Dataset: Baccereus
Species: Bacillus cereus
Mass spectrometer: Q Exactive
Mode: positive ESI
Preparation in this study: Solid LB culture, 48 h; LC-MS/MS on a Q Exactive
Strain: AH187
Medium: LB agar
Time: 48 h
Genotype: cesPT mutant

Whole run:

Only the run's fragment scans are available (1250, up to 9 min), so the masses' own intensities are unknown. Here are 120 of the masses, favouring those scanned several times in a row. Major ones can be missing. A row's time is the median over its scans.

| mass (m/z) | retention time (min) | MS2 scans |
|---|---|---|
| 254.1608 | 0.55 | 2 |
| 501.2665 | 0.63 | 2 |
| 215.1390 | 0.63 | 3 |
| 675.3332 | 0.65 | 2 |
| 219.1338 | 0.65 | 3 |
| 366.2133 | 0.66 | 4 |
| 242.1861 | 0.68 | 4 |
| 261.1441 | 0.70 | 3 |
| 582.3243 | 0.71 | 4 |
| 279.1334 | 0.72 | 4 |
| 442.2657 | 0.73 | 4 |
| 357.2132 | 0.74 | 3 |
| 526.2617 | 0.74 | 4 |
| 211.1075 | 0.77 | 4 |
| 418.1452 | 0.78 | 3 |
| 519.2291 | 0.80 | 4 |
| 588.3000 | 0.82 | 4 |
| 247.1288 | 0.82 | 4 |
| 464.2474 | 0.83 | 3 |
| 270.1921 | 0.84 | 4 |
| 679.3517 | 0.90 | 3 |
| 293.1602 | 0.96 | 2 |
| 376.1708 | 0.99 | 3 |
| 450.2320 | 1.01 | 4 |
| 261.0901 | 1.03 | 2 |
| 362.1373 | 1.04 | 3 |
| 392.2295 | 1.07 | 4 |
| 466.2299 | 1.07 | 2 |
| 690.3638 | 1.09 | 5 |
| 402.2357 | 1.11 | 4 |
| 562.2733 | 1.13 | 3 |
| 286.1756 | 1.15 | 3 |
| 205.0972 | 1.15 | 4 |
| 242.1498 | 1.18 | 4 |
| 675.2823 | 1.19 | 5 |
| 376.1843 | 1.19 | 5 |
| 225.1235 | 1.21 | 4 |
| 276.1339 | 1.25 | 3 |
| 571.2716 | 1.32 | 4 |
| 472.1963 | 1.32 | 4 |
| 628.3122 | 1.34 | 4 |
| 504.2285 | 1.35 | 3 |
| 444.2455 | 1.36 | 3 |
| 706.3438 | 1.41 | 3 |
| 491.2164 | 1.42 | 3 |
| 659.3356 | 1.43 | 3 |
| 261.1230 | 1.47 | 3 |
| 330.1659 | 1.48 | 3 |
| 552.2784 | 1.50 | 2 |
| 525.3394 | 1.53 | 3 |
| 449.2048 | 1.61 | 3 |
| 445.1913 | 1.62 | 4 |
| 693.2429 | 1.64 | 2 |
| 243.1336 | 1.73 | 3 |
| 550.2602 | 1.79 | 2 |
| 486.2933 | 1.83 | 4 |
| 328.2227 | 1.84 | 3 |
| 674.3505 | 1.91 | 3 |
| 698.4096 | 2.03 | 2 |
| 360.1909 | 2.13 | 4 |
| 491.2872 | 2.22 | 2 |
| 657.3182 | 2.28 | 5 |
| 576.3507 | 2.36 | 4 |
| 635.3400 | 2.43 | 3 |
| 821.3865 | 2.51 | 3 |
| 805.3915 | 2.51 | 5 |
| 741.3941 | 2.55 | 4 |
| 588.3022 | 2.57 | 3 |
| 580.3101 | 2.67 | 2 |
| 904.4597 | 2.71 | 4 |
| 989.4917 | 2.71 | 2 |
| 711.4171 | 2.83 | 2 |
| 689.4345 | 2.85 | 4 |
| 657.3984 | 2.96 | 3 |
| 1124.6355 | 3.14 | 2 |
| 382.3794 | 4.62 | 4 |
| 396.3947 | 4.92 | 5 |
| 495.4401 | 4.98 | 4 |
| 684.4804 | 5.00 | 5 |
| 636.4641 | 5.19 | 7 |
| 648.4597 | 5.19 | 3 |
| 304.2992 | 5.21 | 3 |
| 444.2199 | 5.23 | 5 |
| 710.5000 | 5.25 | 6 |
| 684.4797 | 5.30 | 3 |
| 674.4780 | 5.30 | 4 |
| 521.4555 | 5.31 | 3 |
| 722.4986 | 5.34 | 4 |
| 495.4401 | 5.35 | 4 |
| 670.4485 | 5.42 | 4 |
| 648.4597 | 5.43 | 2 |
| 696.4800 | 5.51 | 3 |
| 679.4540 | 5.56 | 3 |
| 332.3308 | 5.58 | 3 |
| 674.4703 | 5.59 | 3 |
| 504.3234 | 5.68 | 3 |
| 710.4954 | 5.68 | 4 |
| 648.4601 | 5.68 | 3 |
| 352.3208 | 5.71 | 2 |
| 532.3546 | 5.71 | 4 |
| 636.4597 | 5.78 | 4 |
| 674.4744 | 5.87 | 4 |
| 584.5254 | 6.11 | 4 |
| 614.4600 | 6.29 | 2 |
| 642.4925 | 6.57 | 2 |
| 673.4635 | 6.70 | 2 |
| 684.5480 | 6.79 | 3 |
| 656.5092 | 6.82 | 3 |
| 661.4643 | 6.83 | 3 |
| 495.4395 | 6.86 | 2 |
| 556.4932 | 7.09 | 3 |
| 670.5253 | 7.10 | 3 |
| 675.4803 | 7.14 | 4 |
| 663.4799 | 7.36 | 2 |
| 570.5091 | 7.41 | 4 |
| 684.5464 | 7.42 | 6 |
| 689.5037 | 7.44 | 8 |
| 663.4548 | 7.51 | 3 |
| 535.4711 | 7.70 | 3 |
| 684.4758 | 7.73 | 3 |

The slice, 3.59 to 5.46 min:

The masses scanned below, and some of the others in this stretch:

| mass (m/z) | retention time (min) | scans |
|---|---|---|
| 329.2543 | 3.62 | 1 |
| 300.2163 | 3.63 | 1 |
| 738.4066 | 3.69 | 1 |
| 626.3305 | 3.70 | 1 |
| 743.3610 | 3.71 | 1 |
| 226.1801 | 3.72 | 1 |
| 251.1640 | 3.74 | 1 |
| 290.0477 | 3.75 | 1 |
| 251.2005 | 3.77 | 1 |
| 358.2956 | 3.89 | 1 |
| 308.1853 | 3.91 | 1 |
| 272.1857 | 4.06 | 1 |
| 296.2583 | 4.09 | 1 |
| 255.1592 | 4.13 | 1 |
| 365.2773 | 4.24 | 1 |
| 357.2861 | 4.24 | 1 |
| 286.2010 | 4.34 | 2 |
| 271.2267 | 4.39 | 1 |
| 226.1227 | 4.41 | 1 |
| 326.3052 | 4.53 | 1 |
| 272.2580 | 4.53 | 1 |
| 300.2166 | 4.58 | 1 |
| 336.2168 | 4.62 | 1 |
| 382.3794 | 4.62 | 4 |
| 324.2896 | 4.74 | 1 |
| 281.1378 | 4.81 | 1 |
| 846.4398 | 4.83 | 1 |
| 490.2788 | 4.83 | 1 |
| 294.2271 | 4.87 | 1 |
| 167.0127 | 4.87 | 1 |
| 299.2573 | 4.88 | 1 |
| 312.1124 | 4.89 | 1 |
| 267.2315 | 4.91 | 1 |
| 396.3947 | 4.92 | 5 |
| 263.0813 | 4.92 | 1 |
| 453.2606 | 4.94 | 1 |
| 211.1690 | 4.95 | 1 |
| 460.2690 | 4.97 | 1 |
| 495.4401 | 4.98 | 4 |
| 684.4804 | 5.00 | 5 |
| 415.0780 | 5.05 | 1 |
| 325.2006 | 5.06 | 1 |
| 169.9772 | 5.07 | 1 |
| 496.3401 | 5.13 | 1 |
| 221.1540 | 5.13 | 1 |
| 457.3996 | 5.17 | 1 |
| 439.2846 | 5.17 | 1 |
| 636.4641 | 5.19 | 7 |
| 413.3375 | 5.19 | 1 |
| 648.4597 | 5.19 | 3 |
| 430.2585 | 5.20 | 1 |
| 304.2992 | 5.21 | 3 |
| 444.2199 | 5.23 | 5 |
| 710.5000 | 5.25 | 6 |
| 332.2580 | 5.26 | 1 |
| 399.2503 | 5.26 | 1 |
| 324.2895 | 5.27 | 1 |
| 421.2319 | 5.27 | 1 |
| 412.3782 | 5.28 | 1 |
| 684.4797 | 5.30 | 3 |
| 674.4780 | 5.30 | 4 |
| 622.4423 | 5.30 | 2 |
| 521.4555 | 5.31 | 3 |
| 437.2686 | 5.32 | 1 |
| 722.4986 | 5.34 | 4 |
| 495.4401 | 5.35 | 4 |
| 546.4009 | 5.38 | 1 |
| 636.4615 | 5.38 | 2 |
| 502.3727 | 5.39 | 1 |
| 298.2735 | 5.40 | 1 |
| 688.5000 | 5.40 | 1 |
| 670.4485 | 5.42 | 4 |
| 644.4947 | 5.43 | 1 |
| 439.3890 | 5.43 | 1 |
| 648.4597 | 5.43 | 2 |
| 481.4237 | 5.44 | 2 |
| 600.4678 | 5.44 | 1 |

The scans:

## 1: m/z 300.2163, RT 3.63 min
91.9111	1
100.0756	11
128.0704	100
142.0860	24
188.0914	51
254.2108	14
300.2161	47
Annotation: Likely formula C16H29NO4 ([M+H]+, ion C16H30NO4+). Estimated probability 0.99.
Ranked candidates for C16H29NO4 [M+H]+: 4-(2-ethylhexoxy)-4-oxo-2-pyrrolidin-1-ylbutanoic acid, CCCCC(CC)COC(=O)CC(C(=O)O)N1CCCC1 (0.22) | CCCCC(CC)COC(=O)CCN1CCCC1C(=O)O (in silico) (0.08) | something else (0.70)
Annotated peaks: m/z 100.0756 C5H10NO+ | m/z 128.0704 C6H10NO2+ | m/z 142.0860 C7H12NO2+ | m/z 188.0914 C8H14NO4+ | m/z 254.2108 C15H28NO2+ | m/z 300.2161 precursor

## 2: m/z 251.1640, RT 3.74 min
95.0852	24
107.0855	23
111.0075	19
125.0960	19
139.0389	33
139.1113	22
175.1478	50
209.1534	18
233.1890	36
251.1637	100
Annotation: Composition C15H23O3+; not identified further. Estimated probability 0.99.
Ranked candidates for C15H22O3 [M+H]+: 6-dec-9-enyl-4-hydroxypyran-2-one, C=CCCCCCCCCc1cc(O)cc(=O)o1 (0.19) | something else (0.81)
Annotated peaks: m/z 95.0852 C7H11+ | m/z 107.0855 C8H11+ | m/z 111.0075 C5H3O3+ | m/z 125.0960 C8H13O+ | m/z 139.0389 C7H7O3+ | m/z 139.1113 C9H15O+ | m/z 175.1478 C13H19+ | m/z 209.1534 C13H21O2+ | m/z 251.1637 precursor

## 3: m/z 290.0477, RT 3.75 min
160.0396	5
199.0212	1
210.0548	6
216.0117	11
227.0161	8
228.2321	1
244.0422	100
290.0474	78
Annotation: Likely formula C14H11NO4S ([M+H]+, ion C14H12NO4S+). Estimated probability 0.87.
Annotated peaks: m/z 160.0396 C9H6NO2+ | m/z 210.0548 C13H8NO2+ | m/z 216.0117 C11H6NO2S+ | m/z 227.0161 C13H7O2S+ | m/z 244.0422 C13H10NO2S+ | m/z 290.0474 precursor

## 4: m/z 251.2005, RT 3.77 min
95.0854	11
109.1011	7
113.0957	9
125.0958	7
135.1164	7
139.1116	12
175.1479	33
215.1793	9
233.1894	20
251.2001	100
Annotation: Likely formula C16H26O2 ([M+H]+, ion C16H27O2+). Estimated probability 0.76.
Annotated peaks: m/z 95.0854 C7H11+ | m/z 109.1011 C8H13+ | m/z 113.0957 C7H13O+ | m/z 125.0958 C8H13O+ | m/z 135.1164 C10H15+ | m/z 139.1116 C9H15O+ | m/z 175.1479 C13H19+ | m/z 215.1793 C16H23+ | m/z 233.1894 C16H25O+ | m/z 251.2001 precursor

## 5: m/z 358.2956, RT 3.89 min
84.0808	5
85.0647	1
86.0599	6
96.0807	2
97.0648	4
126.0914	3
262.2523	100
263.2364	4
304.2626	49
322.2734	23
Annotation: Composition C20H40NO4+; not identified further. Estimated probability 0.99.
Annotated peaks: m/z 84.0808 C5H10N+ | m/z 86.0599 C4H8NO+ | m/z 97.0648 C6H9O+ | m/z 262.2523 C18H32N+ | m/z 304.2626 C20H34NO+ | m/z 322.2734 C20H36NO2+

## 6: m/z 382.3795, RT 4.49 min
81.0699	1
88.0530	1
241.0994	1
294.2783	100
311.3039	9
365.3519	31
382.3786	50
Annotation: Likely formula C23H47N3O ([M+H]+, ion C23H48N3O+). Estimated probability 0.99.
Annotated peaks: m/z 294.2783 C19H36NO+ | m/z 365.3519 C23H45N2O+ | m/z 382.3786 precursor

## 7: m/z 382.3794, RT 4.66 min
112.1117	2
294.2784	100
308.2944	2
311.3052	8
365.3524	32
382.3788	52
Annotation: Likely formula C23H47N3O ([M+H]+, ion C23H48N3O+). Estimated probability 0.99. Likely class: Carboximidic acids and derivatives.
Annotated peaks: m/z 294.2784 C19H36NO+ | m/z 311.3052 C19H39N2O+ | m/z 365.3524 C23H45N2O+ | m/z 382.3788 precursor

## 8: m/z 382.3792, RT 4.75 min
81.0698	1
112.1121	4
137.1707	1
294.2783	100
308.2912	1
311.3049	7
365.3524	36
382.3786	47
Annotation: Likely formula C23H47N3O ([M+H]+, ion C23H48N3O+). Estimated probability 0.99.
Annotated peaks: m/z 112.1121 C7H14N+ | m/z 294.2783 C19H36NO+ | m/z 311.3049 C19H39N2O+ | m/z 365.3524 C23H45N2O+ | m/z 382.3786 precursor

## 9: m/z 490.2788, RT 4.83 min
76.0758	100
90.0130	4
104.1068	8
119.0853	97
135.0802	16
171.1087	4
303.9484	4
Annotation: Ranked ion formulas (unconfirmed): C27H40NO7+ 0.56. If C27H40NO7+: assigned product ions: 135.0802 C9H11O+, 119.0853 C9H11+. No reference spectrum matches.

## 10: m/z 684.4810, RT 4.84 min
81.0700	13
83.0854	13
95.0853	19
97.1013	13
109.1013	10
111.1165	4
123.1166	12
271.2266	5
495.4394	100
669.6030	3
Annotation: Fragments are those of a phosphatidylglycerol (or its isomer BMP). Mass fits PG 28:0, C34H67O10P, as [M+NH4]+.
Annotated peaks: m/z 81.0700 C6H9+ | m/z 83.0854 C6H11+ | m/z 95.0853 C7H11+ | m/z 97.1013 C7H13+ | m/z 109.1013 C8H13+ | m/z 111.1165 C8H15+ | m/z 123.1166 C9H15+ | m/z 271.2266 C16H31O3+ | m/z 495.4394 C31H59O4+

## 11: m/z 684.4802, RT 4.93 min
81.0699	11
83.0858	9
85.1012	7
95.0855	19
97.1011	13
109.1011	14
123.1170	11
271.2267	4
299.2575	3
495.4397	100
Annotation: PG 28:0, C34H67O10P, [M+NH4]+; phosphatidylglycerol (or its isomer BMP) by its class-specific fragments.
Annotated peaks: m/z 81.0699 C6H9+ | m/z 83.0858 C6H11+ | m/z 85.1012 C6H13+ | m/z 95.0855 C7H11+ | m/z 97.1011 C7H13+ | m/z 109.1011 C8H13+ | m/z 123.1170 C9H15+ | m/z 271.2267 C16H31O3+ | m/z 495.4397 C31H59O4+

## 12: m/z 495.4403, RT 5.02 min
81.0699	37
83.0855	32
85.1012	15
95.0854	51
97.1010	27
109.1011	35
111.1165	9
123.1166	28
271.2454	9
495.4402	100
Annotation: Best ion formula, uncertain: C31H59O4+. Estimated probability 0.80.
Annotated peaks: m/z 81.0699 C6H9+ | m/z 83.0855 C6H11+ | m/z 85.1012 C6H13+ | m/z 95.0854 C7H11+ | m/z 97.1010 C7H13+ | m/z 109.1011 C8H13+ | m/z 111.1165 C8H15+ | m/z 123.1166 C9H15+ | m/z 495.4402 precursor

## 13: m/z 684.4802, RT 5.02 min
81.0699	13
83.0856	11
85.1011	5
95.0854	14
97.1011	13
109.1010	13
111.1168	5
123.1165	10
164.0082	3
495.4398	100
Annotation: phosphatidylglycerol (or its isomer BMP); PG 28:0; C34H67O10P; [M+NH4]+. Sum composition; the individual chains are not resolved.
Annotated peaks: m/z 81.0699 C6H9+ | m/z 83.0856 C6H11+ | m/z 85.1011 C6H13+ | m/z 95.0854 C7H11+ | m/z 97.1011 C7H13+ | m/z 109.1010 C8H13+ | m/z 111.1168 C8H15+ | m/z 123.1165 C9H15+ | m/z 495.4398 C31H59O4+

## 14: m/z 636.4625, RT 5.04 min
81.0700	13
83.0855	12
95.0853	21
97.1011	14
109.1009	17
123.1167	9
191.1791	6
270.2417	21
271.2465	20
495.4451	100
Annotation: Composition C33H67NO8P+; not identified further.

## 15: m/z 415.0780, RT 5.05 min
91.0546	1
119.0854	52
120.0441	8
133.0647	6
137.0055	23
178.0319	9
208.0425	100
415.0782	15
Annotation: Best ion formula, uncertain: C20H19N2O4S2+. Estimated probability 0.77.
Annotated peaks: m/z 119.0854 C9H11+ | m/z 120.0441 C7H6NO+ | m/z 133.0647 C9H9O+ | m/z 137.0055 C7H5OS+ | m/z 178.0319 C9H8NOS+ | m/z 208.0425 C10H10NO2S+ | m/z 415.0782 precursor

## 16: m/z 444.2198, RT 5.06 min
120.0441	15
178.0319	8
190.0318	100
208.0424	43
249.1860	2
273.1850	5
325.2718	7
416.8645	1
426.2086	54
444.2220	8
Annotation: Likely formula C25H33NO4S ([M+H]+, ion C25H34NO4S+). Estimated probability 0.97.
Annotated peaks: m/z 120.0441 C7H6NO+ | m/z 178.0319 C9H8NOS+ | m/z 190.0318 C10H8NOS+ | m/z 208.0424 C10H10NO2S+ | m/z 273.1850 C18H25O2+ | m/z 426.2086 C25H32NO3S+ | m/z 444.2220 precursor

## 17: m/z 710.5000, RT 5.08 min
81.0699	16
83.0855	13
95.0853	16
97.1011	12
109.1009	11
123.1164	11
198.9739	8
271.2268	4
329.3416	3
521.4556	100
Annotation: Likely formula C36H69O10P ([M+NH4]+, ion C36H73NO10P+). Estimated probability 0.96.
Annotated peaks: m/z 81.0699 C6H9+ | m/z 83.0855 C6H11+ | m/z 95.0853 C7H11+ | m/z 97.1011 C7H13+ | m/z 109.1009 C8H13+ | m/z 123.1164 C9H15+ | m/z 521.4556 C33H61O4+

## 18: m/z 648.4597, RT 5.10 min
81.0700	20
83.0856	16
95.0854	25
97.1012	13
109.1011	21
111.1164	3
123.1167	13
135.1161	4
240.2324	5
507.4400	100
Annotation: Fragments are those of a phosphatidylethanolamine. Mass fits PE 29:1, C34H66NO8P, as [M+H]+.
Annotated peaks: m/z 81.0700 C6H9+ | m/z 83.0856 C6H11+ | m/z 95.0854 C7H11+ | m/z 97.1012 C7H13+ | m/z 109.1011 C8H13+ | m/z 123.1167 C9H15+ | m/z 240.2324 C15H30NO+ | m/z 507.4400 C32H59O4+

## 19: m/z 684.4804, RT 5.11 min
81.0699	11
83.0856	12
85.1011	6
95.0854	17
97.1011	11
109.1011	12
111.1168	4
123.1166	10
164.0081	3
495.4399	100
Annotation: Level 3: PG 28:0 | C34H67O10P | [M+NH4]+.
Annotated peaks: m/z 81.0699 C6H9+ | m/z 83.0856 C6H11+ | m/z 85.1011 C6H13+ | m/z 95.0854 C7H11+ | m/z 97.1011 C7H13+ | m/z 109.1011 C8H13+ | m/z 111.1168 C8H15+ | m/z 123.1166 C9H15+ | m/z 495.4399 C31H59O4+

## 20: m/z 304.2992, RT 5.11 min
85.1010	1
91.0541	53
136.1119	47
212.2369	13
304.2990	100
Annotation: Likely formula C21H38N ([M]+, ion C21H38N+). Estimated probability 0.90. Likely class: Benzene and substituted derivatives.
Annotated peaks: m/z 91.0541 C7H7+ | m/z 136.1119 C9H14N+ | m/z 212.2369 C14H30N+ | m/z 304.2990 precursor

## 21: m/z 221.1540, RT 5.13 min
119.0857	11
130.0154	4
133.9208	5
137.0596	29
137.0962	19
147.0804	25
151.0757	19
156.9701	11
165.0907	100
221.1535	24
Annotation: Tentatively 2,6-Di-tert-butyl-1,4-benzoquinone, CC(C)(C)C1=CC(=O)C=C(C(C)(C)C)C1=O (C14H20O2, [M+H]+). Estimated probability 0.63.
Ranked candidates for C14H20O2 [M+H]+: 2,6-Di-tert-butyl-1,4-benzoquinone, CC(C)(C)C1=CC(=O)C=C(C(C)(C)C)C1=O (0.63) | CC(C)(C)C1=CC(=O)C(C(C)(C)C)=CC1=O (0.07) | 2,2,5,7,8-Pentamethyl-6-chromanol, Cc1c(C)c2c(c(C)c1O)CCC(C)(C)O2 (0.06) | 2,6-di(butan-2-yl)cyclohexa-2,5-diene-1,4-dione, CCC(C)C1=CC(=O)C=C(C(C)CC)C1=O (0.04) | something else (0.20)
Annotated peaks: m/z 119.0857 C9H11+ | m/z 137.0596 C8H9O2+ | m/z 137.0962 C9H13O+ | m/z 147.0804 C10H11O+ | m/z 151.0757 C9H11O2+ | m/z 165.0907 C10H13O2+ | m/z 221.1535 precursor

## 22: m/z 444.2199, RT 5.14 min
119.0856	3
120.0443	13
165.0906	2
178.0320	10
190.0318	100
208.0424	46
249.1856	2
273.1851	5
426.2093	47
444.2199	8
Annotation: Likely formula C25H33NO4S ([M+H]+, ion C25H34NO4S+). Estimated probability 0.97.
Annotated peaks: m/z 120.0443 C7H6NO+ | m/z 178.0320 C9H8NOS+ | m/z 190.0318 C10H8NOS+ | m/z 208.0424 C10H10NO2S+ | m/z 273.1851 C18H25O2+ | m/z 426.2093 C25H32NO3S+ | m/z 444.2199 precursor

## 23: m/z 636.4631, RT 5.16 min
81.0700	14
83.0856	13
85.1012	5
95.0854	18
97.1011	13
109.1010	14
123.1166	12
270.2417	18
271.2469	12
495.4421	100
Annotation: Likely formula C33H66NO8P ([M+H]+, ion C33H67NO8P+). Estimated probability 0.97.
Annotated peaks: m/z 81.0700 C6H9+ | m/z 83.0856 C6H11+ | m/z 85.1012 C6H13+ | m/z 95.0854 C7H11+ | m/z 97.1011 C7H13+ | m/z 109.1010 C8H13+ | m/z 123.1166 C9H15+ | m/z 270.2417 C16H32NO2+ | m/z 495.4421 C31H59O4+

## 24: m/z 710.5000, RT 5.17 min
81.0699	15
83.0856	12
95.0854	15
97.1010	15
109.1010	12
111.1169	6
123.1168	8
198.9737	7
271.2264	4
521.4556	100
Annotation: Likely formula C36H69O10P ([M+NH4]+, ion C36H73NO10P+). Estimated probability 0.97. Likely class: Glycerophospholipids.
Annotated peaks: m/z 81.0699 C6H9+ | m/z 83.0856 C6H11+ | m/z 95.0854 C7H11+ | m/z 97.1010 C7H13+ | m/z 109.1010 C8H13+ | m/z 111.1169 C8H15+ | m/z 123.1168 C9H15+ | m/z 271.2264 C16H31O3+ | m/z 521.4556 C33H61O4+

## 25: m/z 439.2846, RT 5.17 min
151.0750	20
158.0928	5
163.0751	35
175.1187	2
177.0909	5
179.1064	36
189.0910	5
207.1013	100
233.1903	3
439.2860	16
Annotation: No confident formula. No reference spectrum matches.

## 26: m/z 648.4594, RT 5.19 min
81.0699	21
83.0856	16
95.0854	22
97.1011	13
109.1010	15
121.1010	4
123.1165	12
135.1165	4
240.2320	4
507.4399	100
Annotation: Lipid: PE 29:1 (C34H66NO8P, [M+H]+).
Annotated peaks: m/z 81.0699 C6H9+ | m/z 83.0856 C6H11+ | m/z 95.0854 C7H11+ | m/z 97.1011 C7H13+ | m/z 109.1010 C8H13+ | m/z 121.1010 C9H13+ | m/z 123.1165 C9H15+ | m/z 240.2320 C15H30NO+ | m/z 507.4399 C32H59O4+

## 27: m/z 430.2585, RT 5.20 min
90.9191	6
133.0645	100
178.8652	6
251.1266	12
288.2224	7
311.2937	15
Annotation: Ranked ion formulas (unconfirmed): C25H36NO5+ 0.41. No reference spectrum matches.

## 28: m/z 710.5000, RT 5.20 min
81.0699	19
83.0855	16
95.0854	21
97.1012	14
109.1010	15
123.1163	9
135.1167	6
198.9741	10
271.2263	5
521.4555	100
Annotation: Likely formula C36H69O10P ([M+NH4]+, ion C36H73NO10P+). Estimated probability 0.97. Likely class: Glycerophospholipids.
Annotated peaks: m/z 81.0699 C6H9+ | m/z 83.0855 C6H11+ | m/z 95.0854 C7H11+ | m/z 97.1012 C7H13+ | m/z 109.1010 C8H13+ | m/z 123.1163 C9H15+ | m/z 135.1167 C10H15+ | m/z 271.2263 C16H31O3+ | m/z 521.4555 C33H61O4+

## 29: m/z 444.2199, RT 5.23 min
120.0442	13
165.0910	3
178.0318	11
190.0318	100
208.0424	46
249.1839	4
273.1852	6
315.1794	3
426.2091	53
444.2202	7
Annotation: Likely formula C25H33NO4S ([M+H]+, ion C25H34NO4S+). Estimated probability 0.97.
Annotated peaks: m/z 120.0442 C7H6NO+ | m/z 178.0318 C9H8NOS+ | m/z 190.0318 C10H8NOS+ | m/z 208.0424 C10H10NO2S+ | m/z 273.1852 C18H25O2+ | m/z 426.2091 C25H32NO3S+ | m/z 444.2202 precursor

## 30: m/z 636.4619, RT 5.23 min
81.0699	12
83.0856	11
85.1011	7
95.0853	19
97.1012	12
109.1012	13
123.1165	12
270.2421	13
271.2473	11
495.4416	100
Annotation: Level 3: PE 28:0 | C33H66NO8P | [M+H]+. Only the total of carbons and double bonds is known.
Annotated peaks: m/z 81.0699 C6H9+ | m/z 83.0856 C6H11+ | m/z 85.1011 C6H13+ | m/z 95.0853 C7H11+ | m/z 97.1012 C7H13+ | m/z 109.1012 C8H13+ | m/z 123.1165 C9H15+ | m/z 270.2421 C16H32NO2+ | m/z 495.4416 C31H59O4+

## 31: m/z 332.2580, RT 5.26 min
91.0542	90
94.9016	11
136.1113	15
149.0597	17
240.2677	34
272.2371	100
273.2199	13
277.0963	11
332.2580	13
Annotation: Composition C21H34NO2+; not identified further. Estimated probability 0.98.
Annotated peaks: m/z 91.0542 C7H7+ | m/z 136.1113 C9H14N+ | m/z 149.0597 C9H9O2+ | m/z 272.2371 C19H30N+ | m/z 273.2199 C19H29O+ | m/z 332.2580 precursor

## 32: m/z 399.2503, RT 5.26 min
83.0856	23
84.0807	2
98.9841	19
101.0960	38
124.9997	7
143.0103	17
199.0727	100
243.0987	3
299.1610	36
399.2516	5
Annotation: [M+H]+ of Tri(butoxyethyl)phosphate (C18H39O7P); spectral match. O(CCOCCCC)P(=O)(OCCOCCCC)OCCOCCCC.
Annotated peaks: m/z 83.0856 C6H11+ | m/z 98.9841 H4O4P+ | m/z 101.0960 C6H13O+ | m/z 124.9997 C2H6O4P+ | m/z 143.0103 C2H8O5P+ | m/z 199.0727 C6H16O5P+ | m/z 243.0987 C8H20O6P+ | m/z 299.1610 C12H28O6P+ | m/z 399.2516 precursor

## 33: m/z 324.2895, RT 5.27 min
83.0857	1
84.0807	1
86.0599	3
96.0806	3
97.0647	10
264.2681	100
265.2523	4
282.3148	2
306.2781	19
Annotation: Composition C20H38NO2+; not identified further. Estimated probability 1.00.
Annotated peaks: m/z 97.0647 C6H9O+ | m/z 264.2681 C18H34N+ | m/z 265.2523 C18H33O+ | m/z 306.2781 C20H36NO+

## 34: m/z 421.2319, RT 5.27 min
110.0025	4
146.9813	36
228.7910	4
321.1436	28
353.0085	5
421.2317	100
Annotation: Comes out with scan 32, and together they fit one molecule, C18H39O7P, as [M+H]+ there and [M+Na]+ here. Tentatively Tri(butoxyethyl)phosphate, CCCCOCCOP(=O)(OCCOCCCC)OCCOCCCC (C18H39O7P, [M+Na]+). Estimated probability 0.51.
Ranked candidates for C18H39O7P [M+Na]+: Tri(butoxyethyl)phosphate, CCCCOCCOP(=O)(OCCOCCCC)OCCOCCCC (0.60) | 2-[2-(2-dodecoxyethoxy)ethoxy]ethyl dihydrogen phosphate, CCCCCCCCCCCCOCCOCCOCCOP(=O)(O)O (0.06) | something else (0.34)
Annotated peaks: m/z 146.9813 C2H5NaO4P+ | m/z 321.1436 C12H27NaO6P+ | m/z 421.2317 precursor

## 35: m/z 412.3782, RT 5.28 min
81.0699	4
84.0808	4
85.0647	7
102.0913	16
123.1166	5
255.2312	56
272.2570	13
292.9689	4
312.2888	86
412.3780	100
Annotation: Likely formula C25H49NO3 ([M+H]+, ion C25H50NO3+). Estimated probability 0.90. Likely class: Fatty Acyls.
Ranked candidates for C25H49NO3 [M+H]+: CCCCCCCCCCCCCC(=O)OCCN1C(C)(C)CC(O)CC1(C)C (in silico) (0.18) | something else (0.82)
Annotated peaks: m/z 81.0699 C6H9+ | m/z 84.0808 C5H10N+ | m/z 85.0647 C5H9O+ | m/z 102.0913 C5H12NO+ | m/z 123.1166 C9H15+ | m/z 255.2312 C16H31O2+ | m/z 272.2570 C16H34NO2+ | m/z 312.2888 C19H38NO2+ | m/z 412.3780 precursor

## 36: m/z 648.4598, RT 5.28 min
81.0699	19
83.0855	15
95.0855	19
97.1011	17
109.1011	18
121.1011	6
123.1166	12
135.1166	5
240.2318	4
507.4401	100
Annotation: Fragments are those of a phosphatidylethanolamine. Mass fits PE 29:1, C34H66NO8P, as [M+H]+.
Annotated peaks: m/z 81.0699 C6H9+ | m/z 83.0855 C6H11+ | m/z 95.0855 C7H11+ | m/z 97.1011 C7H13+ | m/z 109.1011 C8H13+ | m/z 121.1011 C9H13+ | m/z 123.1166 C9H15+ | m/z 135.1166 C10H15+ | m/z 240.2318 C15H30NO+ | m/z 507.4401 C32H59O4+

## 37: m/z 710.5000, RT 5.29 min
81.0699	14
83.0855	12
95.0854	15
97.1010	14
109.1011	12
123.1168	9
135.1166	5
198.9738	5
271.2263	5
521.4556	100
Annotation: Likely formula C36H69O10P ([M+NH4]+, ion C36H73NO10P+). Estimated probability 0.98.
Annotated peaks: m/z 81.0699 C6H9+ | m/z 83.0855 C6H11+ | m/z 95.0854 C7H11+ | m/z 97.1010 C7H13+ | m/z 109.1011 C8H13+ | m/z 123.1168 C9H15+ | m/z 135.1166 C10H15+ | m/z 271.2263 C16H31O3+ | m/z 521.4556 C33H61O4+

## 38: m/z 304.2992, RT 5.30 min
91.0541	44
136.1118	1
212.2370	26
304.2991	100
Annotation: Composition C21H38N+; not identified further. Estimated probability 1.00.
Annotated peaks: m/z 91.0541 C7H7+ | m/z 212.2370 C14H30N+ | m/z 304.2991 precursor

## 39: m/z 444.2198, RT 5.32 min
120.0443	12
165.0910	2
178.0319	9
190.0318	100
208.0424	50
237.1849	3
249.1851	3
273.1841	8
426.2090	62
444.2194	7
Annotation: Likely formula C25H33NO4S ([M+H]+, ion C25H34NO4S+). Estimated probability 0.97.
Annotated peaks: m/z 120.0443 C7H6NO+ | m/z 178.0319 C9H8NOS+ | m/z 190.0318 C10H8NOS+ | m/z 208.0424 C10H10NO2S+ | m/z 273.1841 C18H25O2+ | m/z 426.2090 C25H32NO3S+ | m/z 444.2194 precursor

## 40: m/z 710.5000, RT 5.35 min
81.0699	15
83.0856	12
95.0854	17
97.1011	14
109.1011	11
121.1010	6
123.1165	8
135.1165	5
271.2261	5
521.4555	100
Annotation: Likely formula C36H69O10P ([M+NH4]+, ion C36H73NO10P+). Estimated probability 0.98.
Annotated peaks: m/z 81.0699 C6H9+ | m/z 83.0856 C6H11+ | m/z 95.0854 C7H11+ | m/z 97.1011 C7H13+ | m/z 109.1011 C8H13+ | m/z 121.1010 C9H13+ | m/z 123.1165 C9H15+ | m/z 135.1165 C10H15+ | m/z 271.2261 C16H31O3+ | m/z 521.4555 C33H61O4+

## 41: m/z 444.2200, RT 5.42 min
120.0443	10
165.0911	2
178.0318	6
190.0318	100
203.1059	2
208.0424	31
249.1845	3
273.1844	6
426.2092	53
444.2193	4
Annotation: Likely formula C25H33NO4S ([M+H]+, ion C25H34NO4S+). Estimated probability 0.97.
Annotated peaks: m/z 120.0443 C7H6NO+ | m/z 178.0318 C9H8NOS+ | m/z 190.0318 C10H8NOS+ | m/z 208.0424 C10H10NO2S+ | m/z 273.1844 C18H25O2+ | m/z 426.2092 C25H32NO3S+ | m/z 444.2193 precursor

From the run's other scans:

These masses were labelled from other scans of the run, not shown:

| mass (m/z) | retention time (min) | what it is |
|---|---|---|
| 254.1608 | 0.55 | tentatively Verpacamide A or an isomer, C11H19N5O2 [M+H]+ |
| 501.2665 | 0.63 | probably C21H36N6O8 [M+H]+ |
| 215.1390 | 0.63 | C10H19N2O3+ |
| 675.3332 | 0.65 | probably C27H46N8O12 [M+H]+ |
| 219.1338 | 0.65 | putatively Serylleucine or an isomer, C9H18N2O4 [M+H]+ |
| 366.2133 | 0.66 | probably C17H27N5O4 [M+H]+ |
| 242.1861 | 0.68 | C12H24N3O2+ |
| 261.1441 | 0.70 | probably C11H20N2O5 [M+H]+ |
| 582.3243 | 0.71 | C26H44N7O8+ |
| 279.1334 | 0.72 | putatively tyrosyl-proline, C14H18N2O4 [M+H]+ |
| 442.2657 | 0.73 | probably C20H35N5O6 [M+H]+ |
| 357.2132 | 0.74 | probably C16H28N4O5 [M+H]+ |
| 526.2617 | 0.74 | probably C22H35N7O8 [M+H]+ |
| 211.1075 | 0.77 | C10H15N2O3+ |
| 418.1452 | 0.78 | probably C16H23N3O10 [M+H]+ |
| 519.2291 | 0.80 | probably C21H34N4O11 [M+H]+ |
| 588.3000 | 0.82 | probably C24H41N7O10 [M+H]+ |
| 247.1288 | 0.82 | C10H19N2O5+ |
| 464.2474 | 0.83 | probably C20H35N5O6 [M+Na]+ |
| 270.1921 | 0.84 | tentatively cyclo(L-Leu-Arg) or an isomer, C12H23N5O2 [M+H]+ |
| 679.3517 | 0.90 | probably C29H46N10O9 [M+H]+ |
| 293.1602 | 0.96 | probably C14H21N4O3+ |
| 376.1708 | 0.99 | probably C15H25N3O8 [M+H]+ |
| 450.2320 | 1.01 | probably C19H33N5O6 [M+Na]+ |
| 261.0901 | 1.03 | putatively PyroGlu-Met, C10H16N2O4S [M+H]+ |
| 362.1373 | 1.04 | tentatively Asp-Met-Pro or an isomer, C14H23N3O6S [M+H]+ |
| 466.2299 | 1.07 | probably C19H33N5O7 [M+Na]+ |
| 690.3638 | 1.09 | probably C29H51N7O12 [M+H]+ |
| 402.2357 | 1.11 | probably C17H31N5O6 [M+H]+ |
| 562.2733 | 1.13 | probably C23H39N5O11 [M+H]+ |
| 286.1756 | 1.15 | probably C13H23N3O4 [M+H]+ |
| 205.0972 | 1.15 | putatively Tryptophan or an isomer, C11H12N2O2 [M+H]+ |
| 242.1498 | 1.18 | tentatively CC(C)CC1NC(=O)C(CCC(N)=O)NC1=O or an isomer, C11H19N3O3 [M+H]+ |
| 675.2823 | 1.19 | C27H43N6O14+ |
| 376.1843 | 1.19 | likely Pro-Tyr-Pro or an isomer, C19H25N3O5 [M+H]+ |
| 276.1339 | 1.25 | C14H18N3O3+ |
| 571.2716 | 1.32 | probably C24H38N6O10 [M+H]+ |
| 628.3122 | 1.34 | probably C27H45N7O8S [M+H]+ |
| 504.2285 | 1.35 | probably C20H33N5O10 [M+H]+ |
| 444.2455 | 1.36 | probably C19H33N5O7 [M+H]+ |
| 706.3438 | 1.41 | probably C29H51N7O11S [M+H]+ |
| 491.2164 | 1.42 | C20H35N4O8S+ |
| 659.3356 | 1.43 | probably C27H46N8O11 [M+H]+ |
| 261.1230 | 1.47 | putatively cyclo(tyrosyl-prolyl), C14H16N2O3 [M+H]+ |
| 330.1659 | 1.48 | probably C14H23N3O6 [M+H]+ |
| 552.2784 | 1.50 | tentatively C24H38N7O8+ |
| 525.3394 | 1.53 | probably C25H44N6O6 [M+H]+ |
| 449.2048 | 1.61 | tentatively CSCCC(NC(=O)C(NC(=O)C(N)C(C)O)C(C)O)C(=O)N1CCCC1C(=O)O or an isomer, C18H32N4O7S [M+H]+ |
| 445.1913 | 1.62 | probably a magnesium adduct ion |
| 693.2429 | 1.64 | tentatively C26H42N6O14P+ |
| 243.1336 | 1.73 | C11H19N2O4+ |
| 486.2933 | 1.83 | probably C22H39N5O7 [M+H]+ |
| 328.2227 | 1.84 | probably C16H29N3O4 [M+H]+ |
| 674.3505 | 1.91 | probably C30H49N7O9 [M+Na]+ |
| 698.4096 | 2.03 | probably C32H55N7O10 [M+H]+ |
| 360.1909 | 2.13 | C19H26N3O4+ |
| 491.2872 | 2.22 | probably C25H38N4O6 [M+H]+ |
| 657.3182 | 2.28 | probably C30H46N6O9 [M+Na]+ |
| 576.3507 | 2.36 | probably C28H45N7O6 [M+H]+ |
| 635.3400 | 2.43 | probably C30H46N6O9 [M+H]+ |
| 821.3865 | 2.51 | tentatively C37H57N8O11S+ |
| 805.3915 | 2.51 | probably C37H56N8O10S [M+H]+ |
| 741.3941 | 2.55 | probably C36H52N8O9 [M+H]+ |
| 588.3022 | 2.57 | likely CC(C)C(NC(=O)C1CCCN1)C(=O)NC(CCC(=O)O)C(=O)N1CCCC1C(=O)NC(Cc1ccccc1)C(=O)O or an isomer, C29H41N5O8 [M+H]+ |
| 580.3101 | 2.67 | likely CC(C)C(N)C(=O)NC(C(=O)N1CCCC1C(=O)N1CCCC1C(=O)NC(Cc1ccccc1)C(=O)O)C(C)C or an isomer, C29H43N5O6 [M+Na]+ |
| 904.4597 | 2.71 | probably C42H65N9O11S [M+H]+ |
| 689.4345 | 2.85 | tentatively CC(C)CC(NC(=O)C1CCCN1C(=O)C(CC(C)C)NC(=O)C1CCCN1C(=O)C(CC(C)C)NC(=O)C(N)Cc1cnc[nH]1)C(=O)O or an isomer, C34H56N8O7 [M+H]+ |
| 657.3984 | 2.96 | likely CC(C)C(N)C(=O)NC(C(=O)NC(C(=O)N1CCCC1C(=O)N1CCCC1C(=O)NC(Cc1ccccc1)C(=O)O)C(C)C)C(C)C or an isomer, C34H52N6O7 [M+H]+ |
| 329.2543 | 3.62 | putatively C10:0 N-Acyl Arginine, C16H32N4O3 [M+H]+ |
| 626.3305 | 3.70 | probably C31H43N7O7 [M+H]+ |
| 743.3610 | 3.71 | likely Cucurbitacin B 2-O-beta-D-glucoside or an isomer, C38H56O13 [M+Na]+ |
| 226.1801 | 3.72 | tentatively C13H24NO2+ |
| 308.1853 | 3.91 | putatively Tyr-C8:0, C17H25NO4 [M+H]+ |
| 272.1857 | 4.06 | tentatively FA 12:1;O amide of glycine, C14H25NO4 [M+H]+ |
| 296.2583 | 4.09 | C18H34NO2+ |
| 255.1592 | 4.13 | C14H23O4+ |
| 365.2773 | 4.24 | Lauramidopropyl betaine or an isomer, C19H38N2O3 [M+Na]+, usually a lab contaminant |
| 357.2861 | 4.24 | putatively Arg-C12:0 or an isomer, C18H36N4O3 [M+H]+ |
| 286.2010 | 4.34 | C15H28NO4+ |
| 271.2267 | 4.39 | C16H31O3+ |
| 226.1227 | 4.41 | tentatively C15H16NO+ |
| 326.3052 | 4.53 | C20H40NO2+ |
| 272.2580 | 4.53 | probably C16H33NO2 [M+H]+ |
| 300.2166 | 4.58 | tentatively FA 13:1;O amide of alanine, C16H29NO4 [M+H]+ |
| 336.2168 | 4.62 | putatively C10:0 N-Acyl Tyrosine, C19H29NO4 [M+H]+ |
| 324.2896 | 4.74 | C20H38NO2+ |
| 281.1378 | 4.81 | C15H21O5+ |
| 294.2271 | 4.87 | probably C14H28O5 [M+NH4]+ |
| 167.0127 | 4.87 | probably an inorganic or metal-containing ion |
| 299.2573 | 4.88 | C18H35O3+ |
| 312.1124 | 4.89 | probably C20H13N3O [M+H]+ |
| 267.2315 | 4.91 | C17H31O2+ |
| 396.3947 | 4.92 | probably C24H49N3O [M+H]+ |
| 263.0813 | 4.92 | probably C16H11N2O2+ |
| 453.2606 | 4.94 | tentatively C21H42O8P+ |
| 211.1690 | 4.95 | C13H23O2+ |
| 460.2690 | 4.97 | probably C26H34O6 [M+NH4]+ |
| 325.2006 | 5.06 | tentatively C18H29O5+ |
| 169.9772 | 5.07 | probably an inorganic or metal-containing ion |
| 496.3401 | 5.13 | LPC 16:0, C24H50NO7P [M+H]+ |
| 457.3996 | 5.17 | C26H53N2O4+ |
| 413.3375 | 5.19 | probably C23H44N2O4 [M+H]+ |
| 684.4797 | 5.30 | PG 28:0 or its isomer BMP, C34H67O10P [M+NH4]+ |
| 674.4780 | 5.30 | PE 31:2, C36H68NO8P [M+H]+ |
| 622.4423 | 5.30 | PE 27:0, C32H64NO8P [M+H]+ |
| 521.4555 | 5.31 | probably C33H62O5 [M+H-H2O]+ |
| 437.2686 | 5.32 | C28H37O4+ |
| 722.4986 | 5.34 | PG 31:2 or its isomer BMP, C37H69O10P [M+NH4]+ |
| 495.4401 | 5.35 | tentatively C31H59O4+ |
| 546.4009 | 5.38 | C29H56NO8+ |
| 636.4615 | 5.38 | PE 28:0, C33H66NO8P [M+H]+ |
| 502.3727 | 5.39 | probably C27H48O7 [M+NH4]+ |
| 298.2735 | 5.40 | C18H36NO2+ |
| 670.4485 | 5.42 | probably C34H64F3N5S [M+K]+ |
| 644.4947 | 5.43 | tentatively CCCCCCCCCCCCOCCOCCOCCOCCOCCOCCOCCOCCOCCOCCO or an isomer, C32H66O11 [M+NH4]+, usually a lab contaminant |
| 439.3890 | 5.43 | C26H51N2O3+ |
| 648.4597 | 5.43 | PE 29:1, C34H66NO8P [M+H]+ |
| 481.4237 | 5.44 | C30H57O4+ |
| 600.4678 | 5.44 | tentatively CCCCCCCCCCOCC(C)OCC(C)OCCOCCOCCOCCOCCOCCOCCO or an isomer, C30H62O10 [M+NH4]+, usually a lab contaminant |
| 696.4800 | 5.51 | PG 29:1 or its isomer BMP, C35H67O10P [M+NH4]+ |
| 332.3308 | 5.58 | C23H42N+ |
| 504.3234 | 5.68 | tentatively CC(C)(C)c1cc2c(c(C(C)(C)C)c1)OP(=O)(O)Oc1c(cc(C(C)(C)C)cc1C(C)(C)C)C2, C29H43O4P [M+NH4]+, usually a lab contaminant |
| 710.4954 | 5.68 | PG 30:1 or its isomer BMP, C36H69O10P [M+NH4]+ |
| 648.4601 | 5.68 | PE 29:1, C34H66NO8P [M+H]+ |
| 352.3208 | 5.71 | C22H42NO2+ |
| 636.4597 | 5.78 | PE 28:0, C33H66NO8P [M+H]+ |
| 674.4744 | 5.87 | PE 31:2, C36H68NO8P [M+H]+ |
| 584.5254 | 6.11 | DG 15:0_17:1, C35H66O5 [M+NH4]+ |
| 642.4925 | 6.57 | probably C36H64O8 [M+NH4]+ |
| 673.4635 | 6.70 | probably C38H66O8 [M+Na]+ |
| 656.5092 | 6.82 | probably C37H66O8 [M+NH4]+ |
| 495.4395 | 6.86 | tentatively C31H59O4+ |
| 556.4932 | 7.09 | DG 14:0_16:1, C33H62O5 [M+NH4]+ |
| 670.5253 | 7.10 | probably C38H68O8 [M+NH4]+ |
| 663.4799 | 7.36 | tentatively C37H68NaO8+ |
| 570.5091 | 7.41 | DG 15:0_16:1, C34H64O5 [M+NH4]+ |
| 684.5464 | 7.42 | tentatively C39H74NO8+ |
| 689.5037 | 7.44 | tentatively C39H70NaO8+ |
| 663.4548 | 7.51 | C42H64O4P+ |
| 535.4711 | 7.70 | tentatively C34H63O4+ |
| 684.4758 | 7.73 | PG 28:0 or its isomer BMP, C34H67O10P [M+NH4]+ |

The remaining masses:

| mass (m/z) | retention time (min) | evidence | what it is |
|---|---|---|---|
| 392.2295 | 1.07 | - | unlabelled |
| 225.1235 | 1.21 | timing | probably [M+H-NH3]+ of the molecule that gives 242.1498 (tentatively CC(C)CC1NC(=O)C(CCC(N)=O)NC1=O or an isomer) |
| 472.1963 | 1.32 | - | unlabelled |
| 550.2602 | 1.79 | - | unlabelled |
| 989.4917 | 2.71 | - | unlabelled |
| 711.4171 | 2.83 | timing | probably [M+Na]+ of the molecule that gives 689.4345 (C34H56N8O7) |
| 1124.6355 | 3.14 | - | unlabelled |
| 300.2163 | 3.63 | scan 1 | probably C16H29NO4 [M+H]+ |
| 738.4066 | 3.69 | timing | probably [M+NH4]+ of the molecule that gives 743.3610 (likely Cucurbitacin B 2-O-beta-D-glucoside or an isomer) |
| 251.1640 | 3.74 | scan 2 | C15H23O3+ |
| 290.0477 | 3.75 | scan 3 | probably C14H11NO4S [M+H]+ |
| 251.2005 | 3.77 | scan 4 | probably C16H26O2 [M+H]+ |
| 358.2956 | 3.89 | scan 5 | C20H40NO4+ |
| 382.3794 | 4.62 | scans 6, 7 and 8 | probably C23H47N3O [M+H]+ |
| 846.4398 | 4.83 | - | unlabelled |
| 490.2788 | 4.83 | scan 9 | unlabelled |
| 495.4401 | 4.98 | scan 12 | tentatively C31H59O4+ |
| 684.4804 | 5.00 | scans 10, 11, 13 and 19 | PG 28:0 or its isomer BMP, C34H67O10P [M+NH4]+ |
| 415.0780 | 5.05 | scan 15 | tentatively C20H19N2O4S2+ |
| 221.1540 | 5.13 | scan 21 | tentatively 2,6-Di-tert-butyl-1,4-benzoquinone, C14H20O2 [M+H]+, usually a lab contaminant |
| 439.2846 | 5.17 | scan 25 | unlabelled |
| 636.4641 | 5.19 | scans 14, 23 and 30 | PE 28:0, C33H66NO8P [M+H]+ |
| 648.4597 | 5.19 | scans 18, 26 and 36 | PE 29:1, C34H66NO8P [M+H]+ |
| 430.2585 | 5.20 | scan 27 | unlabelled |
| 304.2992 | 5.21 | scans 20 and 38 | probably C21H38N [M]+ |
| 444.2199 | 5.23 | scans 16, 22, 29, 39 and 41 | probably C25H33NO4S [M+H]+ |
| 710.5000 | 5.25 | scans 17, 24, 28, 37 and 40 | probably C36H69O10P [M+NH4]+ |
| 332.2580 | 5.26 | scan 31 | C21H34NO2+ |
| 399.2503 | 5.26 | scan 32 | putatively Tri(butoxyethyl)phosphate, C18H39O7P [M+H]+, usually a lab contaminant |
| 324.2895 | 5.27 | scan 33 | C20H38NO2+ |
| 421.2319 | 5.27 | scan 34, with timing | probably [M+Na]+ of the molecule that gives 399.2503 (putatively Tri(butoxyethyl)phosphate), usually a lab contaminant |
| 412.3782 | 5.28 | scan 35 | probably C25H49NO3 [M+H]+ |
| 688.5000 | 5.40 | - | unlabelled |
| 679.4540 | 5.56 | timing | probably [M+H]+ of the molecule that gives 696.4800 (PG 29:1 or its isomer BMP) |
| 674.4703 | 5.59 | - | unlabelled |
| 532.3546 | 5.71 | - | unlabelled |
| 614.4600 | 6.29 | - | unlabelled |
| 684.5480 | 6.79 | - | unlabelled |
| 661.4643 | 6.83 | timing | probably [M+Na]+ of the molecule that gives 656.5092 (C37H66O8) |
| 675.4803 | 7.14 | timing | probably [M+Na]+ of the molecule that gives 670.5253 (C38H68O8) |

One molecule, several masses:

- At 1.18 min, 2 masses probably come from one molecule, tentatively CC(C)CC1NC(=O)C(CCC(N)=O)NC1=O or an isomer (C11H19N3O3): 242.1498 [M+H]+ and 225.1235 [M+H-NH3]+.
- At 2.85 min, 2 masses probably come from one molecule, tentatively CC(C)CC(NC(=O)C1CCCN1C(=O)C(CC(C)C)NC(=O)C1CCCN1C(=O)C(CC(C)C)NC(=O)C(N)Cc1cnc[nH]1)C(=O)O or an isomer (C34H56N8O7): 689.4345 [M+H]+ and 711.4171 [M+Na]+.
- At 3.71 min, 2 masses probably come from one molecule, likely Cucurbitacin B 2-O-beta-D-glucoside or an isomer (C38H56O13): 743.3610 [M+Na]+ and 738.4066 [M+NH4]+.
- At 5.26 min, 2 masses probably come from one molecule, putatively Tri(butoxyethyl)phosphate (C18H39O7P), usually a lab contaminant: 399.2503 [M+H]+ and 421.2319 [M+Na]+.
- At 5.51 min, 2 masses probably come from one molecule, PG 29:1 or its isomer BMP (C35H67O10P): 696.4800 [M+NH4]+ and 679.4540 [M+H]+.
- At 6.82 min, 2 masses probably come from one molecule, C37H66O8: 656.5092 [M+NH4]+ and 661.4643 [M+Na]+.
- At 7.10 min, 2 masses probably come from one molecule, C38H68O8: 670.5253 [M+NH4]+ and 675.4803 [M+Na]+.